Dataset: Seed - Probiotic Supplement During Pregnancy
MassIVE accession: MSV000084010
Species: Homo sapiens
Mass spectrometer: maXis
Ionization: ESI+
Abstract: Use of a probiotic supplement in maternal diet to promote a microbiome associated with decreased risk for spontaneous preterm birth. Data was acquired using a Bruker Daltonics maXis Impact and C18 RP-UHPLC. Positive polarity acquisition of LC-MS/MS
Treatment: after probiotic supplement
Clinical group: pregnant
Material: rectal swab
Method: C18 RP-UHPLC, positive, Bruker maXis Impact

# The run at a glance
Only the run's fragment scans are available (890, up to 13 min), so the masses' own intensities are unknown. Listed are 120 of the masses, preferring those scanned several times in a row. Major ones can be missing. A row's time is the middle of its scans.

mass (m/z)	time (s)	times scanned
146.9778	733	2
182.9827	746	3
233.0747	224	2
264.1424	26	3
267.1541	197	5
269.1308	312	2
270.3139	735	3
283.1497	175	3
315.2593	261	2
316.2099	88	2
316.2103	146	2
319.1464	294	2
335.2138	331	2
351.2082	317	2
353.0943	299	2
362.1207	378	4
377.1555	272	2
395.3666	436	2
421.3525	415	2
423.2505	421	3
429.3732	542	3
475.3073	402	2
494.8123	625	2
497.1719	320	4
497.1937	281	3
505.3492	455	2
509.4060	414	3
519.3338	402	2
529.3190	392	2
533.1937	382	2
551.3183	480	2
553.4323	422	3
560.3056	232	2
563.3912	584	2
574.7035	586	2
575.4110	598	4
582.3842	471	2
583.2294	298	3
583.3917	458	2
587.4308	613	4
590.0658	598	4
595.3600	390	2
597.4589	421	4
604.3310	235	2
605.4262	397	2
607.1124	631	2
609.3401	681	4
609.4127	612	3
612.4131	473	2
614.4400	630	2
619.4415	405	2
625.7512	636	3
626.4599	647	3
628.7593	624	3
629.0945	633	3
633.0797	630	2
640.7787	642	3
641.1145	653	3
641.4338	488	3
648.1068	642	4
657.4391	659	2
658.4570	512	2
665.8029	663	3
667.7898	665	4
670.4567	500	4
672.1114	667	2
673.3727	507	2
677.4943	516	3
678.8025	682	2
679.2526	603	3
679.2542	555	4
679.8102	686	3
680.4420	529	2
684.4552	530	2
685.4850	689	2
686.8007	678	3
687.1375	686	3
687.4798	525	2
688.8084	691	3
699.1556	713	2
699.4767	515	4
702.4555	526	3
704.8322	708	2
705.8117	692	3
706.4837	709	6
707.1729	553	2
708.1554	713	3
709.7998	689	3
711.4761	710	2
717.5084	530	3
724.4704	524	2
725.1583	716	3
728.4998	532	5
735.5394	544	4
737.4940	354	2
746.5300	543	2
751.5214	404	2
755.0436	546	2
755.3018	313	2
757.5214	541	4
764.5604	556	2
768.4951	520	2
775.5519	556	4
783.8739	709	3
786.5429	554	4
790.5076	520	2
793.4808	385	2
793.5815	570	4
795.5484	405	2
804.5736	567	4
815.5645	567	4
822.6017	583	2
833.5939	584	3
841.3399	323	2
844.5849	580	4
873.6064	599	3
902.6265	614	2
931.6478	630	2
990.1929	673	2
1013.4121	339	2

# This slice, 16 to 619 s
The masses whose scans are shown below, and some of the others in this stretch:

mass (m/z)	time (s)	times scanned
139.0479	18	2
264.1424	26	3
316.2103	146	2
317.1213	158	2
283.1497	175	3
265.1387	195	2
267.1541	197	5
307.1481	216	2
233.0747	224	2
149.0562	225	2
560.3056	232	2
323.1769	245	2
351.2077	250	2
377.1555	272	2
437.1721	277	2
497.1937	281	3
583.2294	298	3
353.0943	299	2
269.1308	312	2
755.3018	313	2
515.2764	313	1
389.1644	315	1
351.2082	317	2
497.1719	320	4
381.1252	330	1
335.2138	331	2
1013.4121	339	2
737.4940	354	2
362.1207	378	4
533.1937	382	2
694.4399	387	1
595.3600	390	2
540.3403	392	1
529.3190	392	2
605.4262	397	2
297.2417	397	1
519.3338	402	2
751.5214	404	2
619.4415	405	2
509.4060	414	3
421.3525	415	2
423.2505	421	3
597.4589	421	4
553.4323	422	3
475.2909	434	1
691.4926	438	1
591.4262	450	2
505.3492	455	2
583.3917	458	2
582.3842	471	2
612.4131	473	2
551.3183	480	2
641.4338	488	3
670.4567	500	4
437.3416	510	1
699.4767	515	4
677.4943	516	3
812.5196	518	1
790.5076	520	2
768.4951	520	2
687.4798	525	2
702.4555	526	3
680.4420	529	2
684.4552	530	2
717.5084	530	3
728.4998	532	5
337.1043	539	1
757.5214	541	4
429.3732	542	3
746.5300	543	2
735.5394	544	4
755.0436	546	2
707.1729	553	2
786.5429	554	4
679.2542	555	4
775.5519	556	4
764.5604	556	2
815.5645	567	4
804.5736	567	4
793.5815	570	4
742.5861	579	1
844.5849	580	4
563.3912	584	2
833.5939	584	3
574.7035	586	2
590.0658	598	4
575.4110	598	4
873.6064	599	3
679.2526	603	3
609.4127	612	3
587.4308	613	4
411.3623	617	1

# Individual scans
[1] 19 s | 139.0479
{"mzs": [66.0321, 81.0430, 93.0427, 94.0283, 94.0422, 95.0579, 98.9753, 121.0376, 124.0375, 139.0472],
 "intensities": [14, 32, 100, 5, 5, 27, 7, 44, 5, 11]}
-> Mass differences fit H2O to 121.0376, CO2 to 95.0579, CH2O2 to 93.0427. Formula candidates: C4H8N2NaO2+, score 0.26.

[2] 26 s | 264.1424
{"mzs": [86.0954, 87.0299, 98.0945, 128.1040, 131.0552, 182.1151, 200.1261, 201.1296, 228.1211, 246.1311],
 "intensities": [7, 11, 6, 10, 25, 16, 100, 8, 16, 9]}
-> Likely formula C11H21NO6 ([M+H]+, ion C11H22NO6+). (p = 0.99). Likely class: Carboxylic acids and derivatives.
Chance of each structure for C11H21NO6 [M+H]+: CC(C)CC(NCC(=O)C(O)C(O)CO)C(=O)O: 19%; CC(C)CC(NCC1(O)OCC(O)C1O)C(=O)O (in silico): 16%; something else: 65%
Assigned peaks: 86.0954: C5H12N+; 200.1261: C10H18NO3+; 228.1211: C11H18NO4+; 246.1311: C11H20NO5+

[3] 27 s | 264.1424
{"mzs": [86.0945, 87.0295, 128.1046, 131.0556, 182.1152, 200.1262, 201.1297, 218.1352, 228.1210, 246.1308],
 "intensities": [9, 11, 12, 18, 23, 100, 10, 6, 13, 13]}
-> Mass differences fit H2O to 246.1308, 2 H2O to 228.1210, CH2O2 + H2O to 200.1262. Formula candidates: C11H22NO6+, score 0.63. Top candidate: [M+H]+ of C11H21NO6. Assuming C11H22NO6+: assigned ions: 228.1210 C11H18NO4+, 200.1262 C10H18NO3+.

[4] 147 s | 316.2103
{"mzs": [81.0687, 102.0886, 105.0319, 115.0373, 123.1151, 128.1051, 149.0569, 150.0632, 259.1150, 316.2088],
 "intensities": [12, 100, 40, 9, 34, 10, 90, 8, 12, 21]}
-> The ion is C16H30NO5+. A better scan would help confirm this.

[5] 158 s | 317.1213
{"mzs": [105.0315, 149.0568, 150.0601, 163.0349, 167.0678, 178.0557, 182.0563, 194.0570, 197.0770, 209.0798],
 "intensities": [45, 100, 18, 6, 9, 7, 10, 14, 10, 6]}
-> Tentative composition C14H21O8+. A better scan would help confirm this. Some main peaks are unassigned, so the spectrum may be mixed.

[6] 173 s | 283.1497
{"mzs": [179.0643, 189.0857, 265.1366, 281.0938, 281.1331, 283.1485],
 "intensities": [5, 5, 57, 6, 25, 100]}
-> Tentative composition C13H24NaO5+. A better scan would help confirm this.

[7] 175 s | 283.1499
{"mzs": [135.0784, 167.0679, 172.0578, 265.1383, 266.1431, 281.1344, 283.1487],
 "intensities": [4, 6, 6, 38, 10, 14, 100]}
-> Tentative composition C13H24NaO5+. A better scan would help confirm this.

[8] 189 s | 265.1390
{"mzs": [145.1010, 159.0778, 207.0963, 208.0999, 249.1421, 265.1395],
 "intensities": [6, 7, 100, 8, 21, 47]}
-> Tentative composition C13H22NaO4+. This ion alone may not settle the call. Some main peaks are unassigned, so the spectrum may be mixed.

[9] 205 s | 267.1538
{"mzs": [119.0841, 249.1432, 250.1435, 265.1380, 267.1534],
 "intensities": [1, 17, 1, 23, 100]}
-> Mass differences fit H2O to 249.1432. Formula candidates: C14H23N2OS+, score 0.64; C10H23N2O6+, score 0.19. Top candidate: [M+H]+ of C14H22N2OS. Assuming C14H23N2OS+: fragments: 249.1432 C14H21N2S+, 119.0841 C9H11+.

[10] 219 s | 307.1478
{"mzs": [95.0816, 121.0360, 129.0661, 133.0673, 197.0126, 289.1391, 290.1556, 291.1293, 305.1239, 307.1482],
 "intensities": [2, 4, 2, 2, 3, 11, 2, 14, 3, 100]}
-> Mass differences fit H2O to 289.1391. Formula candidates: C12H23N2O7+, score 0.10.

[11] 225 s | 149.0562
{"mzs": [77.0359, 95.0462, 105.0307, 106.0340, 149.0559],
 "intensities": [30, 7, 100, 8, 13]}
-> Formula candidates: C4H9N2O4+, score 0.66. Top candidate: [M+H]+ of C4H8N2O4.

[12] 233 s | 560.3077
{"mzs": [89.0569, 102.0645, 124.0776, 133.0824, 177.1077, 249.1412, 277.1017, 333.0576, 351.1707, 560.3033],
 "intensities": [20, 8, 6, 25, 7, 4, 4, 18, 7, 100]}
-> Tentative composition C27H46NO11+. A better scan would help confirm this.

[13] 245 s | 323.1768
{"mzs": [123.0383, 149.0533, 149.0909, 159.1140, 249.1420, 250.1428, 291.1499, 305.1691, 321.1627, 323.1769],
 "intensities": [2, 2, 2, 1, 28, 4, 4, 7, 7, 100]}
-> Mass differences fit CH4O to 291.1499. By mass alone: 149.0909 C5H13N2O3+.

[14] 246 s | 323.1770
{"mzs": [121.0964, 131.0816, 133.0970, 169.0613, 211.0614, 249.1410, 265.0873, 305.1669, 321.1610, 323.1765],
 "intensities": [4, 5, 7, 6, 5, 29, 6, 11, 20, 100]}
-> Mass differences fit H2O to 305.1669. Formula candidates: C20H23N2O2+, score 0.73. Top candidate: [M+H]+ of C20H22N2O2. Assuming C20H23N2O2+: fragment formulas: 305.1669 C20H21N2O+, 249.1410 C17H17N2+, 133.0970 C5H13N2O2+, 131.0816 C5H11N2O2+, 121.0964 C4H13N2O2+.

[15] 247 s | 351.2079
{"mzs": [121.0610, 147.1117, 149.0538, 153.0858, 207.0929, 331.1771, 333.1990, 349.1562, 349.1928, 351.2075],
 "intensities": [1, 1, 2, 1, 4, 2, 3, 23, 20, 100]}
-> Mass differences fit H2O to 333.1990. By mass alone: 147.1117 C6H15N2O2+.

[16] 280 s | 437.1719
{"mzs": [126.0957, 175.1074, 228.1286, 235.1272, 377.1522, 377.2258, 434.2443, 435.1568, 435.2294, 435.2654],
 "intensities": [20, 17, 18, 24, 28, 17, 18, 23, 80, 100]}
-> Mass differences fit C2H4O2 to 377.1522.

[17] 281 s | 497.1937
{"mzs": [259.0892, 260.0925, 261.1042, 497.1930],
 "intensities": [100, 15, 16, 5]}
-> Formula candidates: C26H29N2O8+, score 0.10.

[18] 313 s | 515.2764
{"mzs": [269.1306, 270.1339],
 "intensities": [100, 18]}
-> Tentative composition C24H42NaO10+. What was isolated is the M+2 isotope of that ion. (p = 0.52)

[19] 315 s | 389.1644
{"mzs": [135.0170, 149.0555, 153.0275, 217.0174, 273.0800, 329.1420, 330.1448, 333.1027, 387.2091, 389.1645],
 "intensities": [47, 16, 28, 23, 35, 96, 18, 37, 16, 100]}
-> Mass differences fit C4H8 to 333.1027, C2H4O2 to 329.1420.

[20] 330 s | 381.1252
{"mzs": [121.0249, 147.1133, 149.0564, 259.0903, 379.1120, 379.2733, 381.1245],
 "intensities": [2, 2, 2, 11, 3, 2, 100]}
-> Formula candidates: C21H18FN2O4+, score 0.10.

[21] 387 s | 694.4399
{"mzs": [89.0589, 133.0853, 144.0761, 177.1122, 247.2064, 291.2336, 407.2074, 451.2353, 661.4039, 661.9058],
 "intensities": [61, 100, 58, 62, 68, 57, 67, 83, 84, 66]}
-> By mass alone: 89.0589 C4H9O2+. Possible markers: 89.0589 (polyethylene glycol unit).

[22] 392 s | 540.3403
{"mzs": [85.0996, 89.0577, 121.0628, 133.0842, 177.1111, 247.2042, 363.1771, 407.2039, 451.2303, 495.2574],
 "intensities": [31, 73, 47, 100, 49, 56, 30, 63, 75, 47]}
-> By mass alone: 85.0996 C6H13+.

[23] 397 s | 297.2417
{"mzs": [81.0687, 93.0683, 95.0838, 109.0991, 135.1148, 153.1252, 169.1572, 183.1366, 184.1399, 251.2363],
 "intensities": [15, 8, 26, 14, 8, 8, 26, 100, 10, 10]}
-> The ion is C18H33O3+. (p = 0.99).
Assigned peaks: 81.0687: C6H9+; 93.0683: C7H9+; 95.0838: C7H11+; 169.1572: C11H21O+; 183.1366: C11H19O2+; 251.2363: C17H31O+

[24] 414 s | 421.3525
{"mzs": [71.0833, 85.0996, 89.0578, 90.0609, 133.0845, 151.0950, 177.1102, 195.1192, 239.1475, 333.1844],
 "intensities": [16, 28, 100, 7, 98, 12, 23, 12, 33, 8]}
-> Likely formula C23H48O6 ([M+H]+, ion C23H49O6+). (p = 0.91). Likely class: Organooxygen compounds. A better scan would help confirm this.
Chance of each structure for C23H48O6 [M+H]+: 2-[2-[2-[2-(2-tridecoxyethoxy)ethoxy]ethoxy]ethoxy]ethanol, CCCCCCCCCCCCCOCCOCCOCCOCCOCCO: 42%; CC(C)CC(C)CC(C)CC(C)COCCOCCOCCOCCOCCO: 3%; something else: 55%
Assigned peaks: 85.0996: C6H13+; 151.0950: C6H15O4+; 239.1475: C10H23O6+

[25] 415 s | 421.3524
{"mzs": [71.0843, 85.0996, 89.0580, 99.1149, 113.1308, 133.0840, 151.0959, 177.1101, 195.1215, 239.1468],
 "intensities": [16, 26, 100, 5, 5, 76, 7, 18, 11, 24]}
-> Likely formula C23H48O6 ([M+H]+, ion C23H49O6+). (p = 0.97). Likely class: Organooxygen compounds.
Chance of each structure for C23H48O6 [M+H]+: 2-[2-[2-[2-(2-tridecoxyethoxy)ethoxy]ethoxy]ethoxy]ethanol, CCCCCCCCCCCCCOCCOCCOCCOCCOCCO: 47%; CC(C)CC(C)CC(C)CC(C)COCCOCCOCCOCCOCCO: 4%; something else: 49%
Assigned peaks: 71.0843: C5H11+; 85.0996: C6H13+; 113.1308: C8H17+; 151.0959: C6H15O4+; 195.1215: C8H19O5+; 239.1468: C10H23O6+

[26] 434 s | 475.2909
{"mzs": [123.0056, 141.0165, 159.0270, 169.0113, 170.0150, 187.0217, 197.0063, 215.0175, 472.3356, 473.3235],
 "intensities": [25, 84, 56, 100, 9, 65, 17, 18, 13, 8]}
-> Likely formula C24H42O9 ([M+H]+, ion C24H43O9+). Some main peaks are unassigned, so the spectrum may be mixed.

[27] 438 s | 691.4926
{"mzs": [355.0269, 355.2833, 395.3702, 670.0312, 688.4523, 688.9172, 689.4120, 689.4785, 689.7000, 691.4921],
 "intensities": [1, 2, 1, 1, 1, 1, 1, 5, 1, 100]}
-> Formula candidates: C44H67O6+, score 0.15.

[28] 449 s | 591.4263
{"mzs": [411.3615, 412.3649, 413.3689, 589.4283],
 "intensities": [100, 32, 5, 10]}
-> Likely formula C35H58O7 ([M+H]+, ion C35H59O7+). (p = 0.95).
Chance of each structure for C35H58O7 [M+H]+: CCC(CCC(C)C1CCC2C3C(=O)C=C4CC(OC5OC(CO)C(O)C(O)C5O)CCC4(C)C3CCC12C)C(C)C: 47%; something else: 53%
Assigned peaks: 411.3615: C29H47O+

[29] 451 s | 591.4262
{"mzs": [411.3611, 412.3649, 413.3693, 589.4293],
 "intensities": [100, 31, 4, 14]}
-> Likely formula C35H58O7 ([M+H]+, ion C35H59O7+). (p = 0.95).
Chance of each structure for C35H58O7 [M+H]+: CCC(CCC(C)C1CCC2C3C(=O)C=C4CC(OC5OC(CO)C(O)C(O)C5O)CCC4(C)C3CCC12C)C(C)C: 47%; something else: 53%
Assigned peaks: 411.3611: C29H47O+

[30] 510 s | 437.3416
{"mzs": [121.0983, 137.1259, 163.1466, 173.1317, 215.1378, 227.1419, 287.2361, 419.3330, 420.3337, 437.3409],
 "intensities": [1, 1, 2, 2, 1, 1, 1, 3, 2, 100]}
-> The ion is C30H45O2+. (p = 0.95).
Assigned peaks: 163.1466: C12H19+; 173.1317: C13H17+; 227.1419: C16H19O+; 287.2361: C20H31O+; 419.3330: C30H43O+; 437.3409: precursor

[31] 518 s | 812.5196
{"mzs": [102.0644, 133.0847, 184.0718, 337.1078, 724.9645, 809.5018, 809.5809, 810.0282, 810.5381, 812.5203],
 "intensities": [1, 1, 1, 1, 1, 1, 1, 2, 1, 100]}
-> Level 4: C47H75NO8P+.
Assigned peaks: 184.0718: C5H15NO4P+; 812.5203: precursor

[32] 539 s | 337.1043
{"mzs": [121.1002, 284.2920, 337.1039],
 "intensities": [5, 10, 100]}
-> Tentative composition C27H13+. May be an in-source fragment.

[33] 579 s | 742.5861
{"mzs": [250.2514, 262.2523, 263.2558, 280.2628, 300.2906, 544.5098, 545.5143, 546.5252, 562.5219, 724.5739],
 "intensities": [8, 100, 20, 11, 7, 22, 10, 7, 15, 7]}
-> Likely formula C42H79NO9 ([M+H]+, ion C42H80NO9+). (p = 1.00). Likely class: Sphingolipids.
Assigned peaks: 250.2514: C17H32N+; 262.2523: C18H32N+; 280.2628: C18H34NO+; 300.2906: C18H38NO2+; 544.5098: C36H66NO2+; 546.5252: C36H68NO2+; 562.5219: C36H68NO3+; 724.5739: C42H78NO8+

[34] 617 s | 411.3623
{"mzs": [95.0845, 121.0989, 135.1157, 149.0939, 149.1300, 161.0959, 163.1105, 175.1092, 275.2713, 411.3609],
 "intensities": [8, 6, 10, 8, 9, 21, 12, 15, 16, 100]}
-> The ion is C29H47O+. (p = 1.00).
Chance of each structure for C29H46O [M+H]+: Stigmasta-4,6-dien-3-one, CCC(CCC(C)C1CCC2C3C=CC4=CC(=O)CCC4(C)C3CCC12C)C(C)C: 36%; Stigmasta-3,5-dien-7-one, CCC(CCC(C)C1CCC2C3C(=O)C=C4C=CCCC4(C)C3CCC12C)C(C)C: 6%; something else: 58%
Assigned peaks: 95.0845: C7H11+; 135.1157: C10H15+; 161.0959: C11H13O+; 163.1105: C11H15O+; 275.2713: C20H35+; 411.3609: precursor

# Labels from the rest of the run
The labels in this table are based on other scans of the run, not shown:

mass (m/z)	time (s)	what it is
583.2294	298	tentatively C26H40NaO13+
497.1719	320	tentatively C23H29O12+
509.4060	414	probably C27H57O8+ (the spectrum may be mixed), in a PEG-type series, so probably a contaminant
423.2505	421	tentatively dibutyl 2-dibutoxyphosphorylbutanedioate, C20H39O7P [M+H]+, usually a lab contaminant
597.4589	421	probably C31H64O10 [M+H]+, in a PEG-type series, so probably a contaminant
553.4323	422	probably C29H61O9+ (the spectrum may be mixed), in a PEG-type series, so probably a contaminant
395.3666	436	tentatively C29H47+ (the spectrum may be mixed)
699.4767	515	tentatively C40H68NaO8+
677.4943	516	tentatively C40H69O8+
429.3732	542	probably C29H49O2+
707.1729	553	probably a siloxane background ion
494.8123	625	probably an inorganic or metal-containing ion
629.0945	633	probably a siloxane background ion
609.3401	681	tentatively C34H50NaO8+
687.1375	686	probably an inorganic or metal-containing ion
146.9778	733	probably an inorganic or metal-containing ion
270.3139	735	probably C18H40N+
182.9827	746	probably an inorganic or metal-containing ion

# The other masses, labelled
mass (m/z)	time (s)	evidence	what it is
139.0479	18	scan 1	unlabelled
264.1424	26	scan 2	probably C11H21NO6 [M+H]+
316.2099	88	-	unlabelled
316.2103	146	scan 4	probably C16H30NO5+
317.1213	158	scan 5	tentatively C14H21O8+ (the spectrum may be mixed)
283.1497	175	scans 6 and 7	tentatively C13H24NaO5+
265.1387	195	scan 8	tentatively C13H22NaO4+ (the spectrum may be mixed)
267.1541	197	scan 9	unlabelled
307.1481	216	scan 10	unlabelled
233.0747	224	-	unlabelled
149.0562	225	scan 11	unlabelled
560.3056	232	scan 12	tentatively C27H46NO11+, in a PEG-type series, so probably a contaminant
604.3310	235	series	probably a PEG-type polymer or detergent, in a series with steps of C2H4O
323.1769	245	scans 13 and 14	unlabelled
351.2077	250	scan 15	unlabelled
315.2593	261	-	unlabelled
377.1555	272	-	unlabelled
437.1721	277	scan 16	unlabelled
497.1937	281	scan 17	unlabelled
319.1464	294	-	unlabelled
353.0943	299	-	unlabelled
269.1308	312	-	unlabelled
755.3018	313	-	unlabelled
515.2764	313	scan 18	perhaps an isotope peak of C24H42NaO10+
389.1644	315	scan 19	unlabelled
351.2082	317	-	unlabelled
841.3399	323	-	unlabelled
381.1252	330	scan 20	unlabelled
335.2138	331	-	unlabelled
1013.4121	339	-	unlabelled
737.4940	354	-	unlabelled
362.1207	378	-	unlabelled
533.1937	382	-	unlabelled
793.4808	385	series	probably a PEG-type polymer or detergent, in a series with steps of C2H4O
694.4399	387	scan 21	unlabelled
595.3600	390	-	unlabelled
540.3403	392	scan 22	unlabelled
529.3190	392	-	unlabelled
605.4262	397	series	probably a PEG-type polymer or detergent, in a series with steps of C2H4O
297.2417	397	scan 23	C18H33O3+
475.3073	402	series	probably a PEG-type polymer or detergent, in a series with steps of C2H4O
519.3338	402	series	probably a PEG-type polymer or detergent, in a series with steps of C2H4O
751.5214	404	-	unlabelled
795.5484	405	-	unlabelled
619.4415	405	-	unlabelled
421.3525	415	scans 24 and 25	probably C23H48O6 [M+H]+, in a PEG-type series, so probably a contaminant
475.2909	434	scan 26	probably C24H42O9 [M+H]+ (the spectrum may be mixed)
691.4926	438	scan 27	unlabelled
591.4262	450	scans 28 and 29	probably C35H58O7 [M+H]+
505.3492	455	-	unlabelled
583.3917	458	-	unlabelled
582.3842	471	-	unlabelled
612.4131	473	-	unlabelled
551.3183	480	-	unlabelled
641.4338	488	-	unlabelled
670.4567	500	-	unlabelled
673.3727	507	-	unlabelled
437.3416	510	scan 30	C30H45O2+
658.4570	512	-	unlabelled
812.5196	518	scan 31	C47H75NO8P+, in a PEG-type series, so probably a contaminant
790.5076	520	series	probably a PEG-type polymer or detergent, in a series with steps of C2H4O
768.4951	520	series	probably a PEG-type polymer or detergent, in a series with steps of C2H4O
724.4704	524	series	probably a PEG-type polymer or detergent, in a series with steps of C2H4O
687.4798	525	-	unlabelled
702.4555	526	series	probably a PEG-type polymer or detergent, in a series with steps of C2H4O
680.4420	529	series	probably a PEG-type polymer or detergent, in a series with steps of C2H4O
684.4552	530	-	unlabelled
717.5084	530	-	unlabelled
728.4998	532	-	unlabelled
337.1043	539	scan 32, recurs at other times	tentatively C27H13+ (perhaps background, or a peak's tail)
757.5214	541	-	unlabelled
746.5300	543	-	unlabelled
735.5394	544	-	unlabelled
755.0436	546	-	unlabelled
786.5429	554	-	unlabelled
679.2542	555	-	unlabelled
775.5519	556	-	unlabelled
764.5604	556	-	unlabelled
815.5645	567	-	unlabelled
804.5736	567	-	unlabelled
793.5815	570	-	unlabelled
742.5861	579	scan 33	probably C42H79NO9 [M+H]+
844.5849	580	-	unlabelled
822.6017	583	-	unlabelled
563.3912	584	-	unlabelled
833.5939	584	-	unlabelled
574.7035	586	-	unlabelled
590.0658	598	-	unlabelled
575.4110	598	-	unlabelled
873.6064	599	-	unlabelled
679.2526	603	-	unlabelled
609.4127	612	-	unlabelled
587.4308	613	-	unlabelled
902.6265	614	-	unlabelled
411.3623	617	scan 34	C29H47O+
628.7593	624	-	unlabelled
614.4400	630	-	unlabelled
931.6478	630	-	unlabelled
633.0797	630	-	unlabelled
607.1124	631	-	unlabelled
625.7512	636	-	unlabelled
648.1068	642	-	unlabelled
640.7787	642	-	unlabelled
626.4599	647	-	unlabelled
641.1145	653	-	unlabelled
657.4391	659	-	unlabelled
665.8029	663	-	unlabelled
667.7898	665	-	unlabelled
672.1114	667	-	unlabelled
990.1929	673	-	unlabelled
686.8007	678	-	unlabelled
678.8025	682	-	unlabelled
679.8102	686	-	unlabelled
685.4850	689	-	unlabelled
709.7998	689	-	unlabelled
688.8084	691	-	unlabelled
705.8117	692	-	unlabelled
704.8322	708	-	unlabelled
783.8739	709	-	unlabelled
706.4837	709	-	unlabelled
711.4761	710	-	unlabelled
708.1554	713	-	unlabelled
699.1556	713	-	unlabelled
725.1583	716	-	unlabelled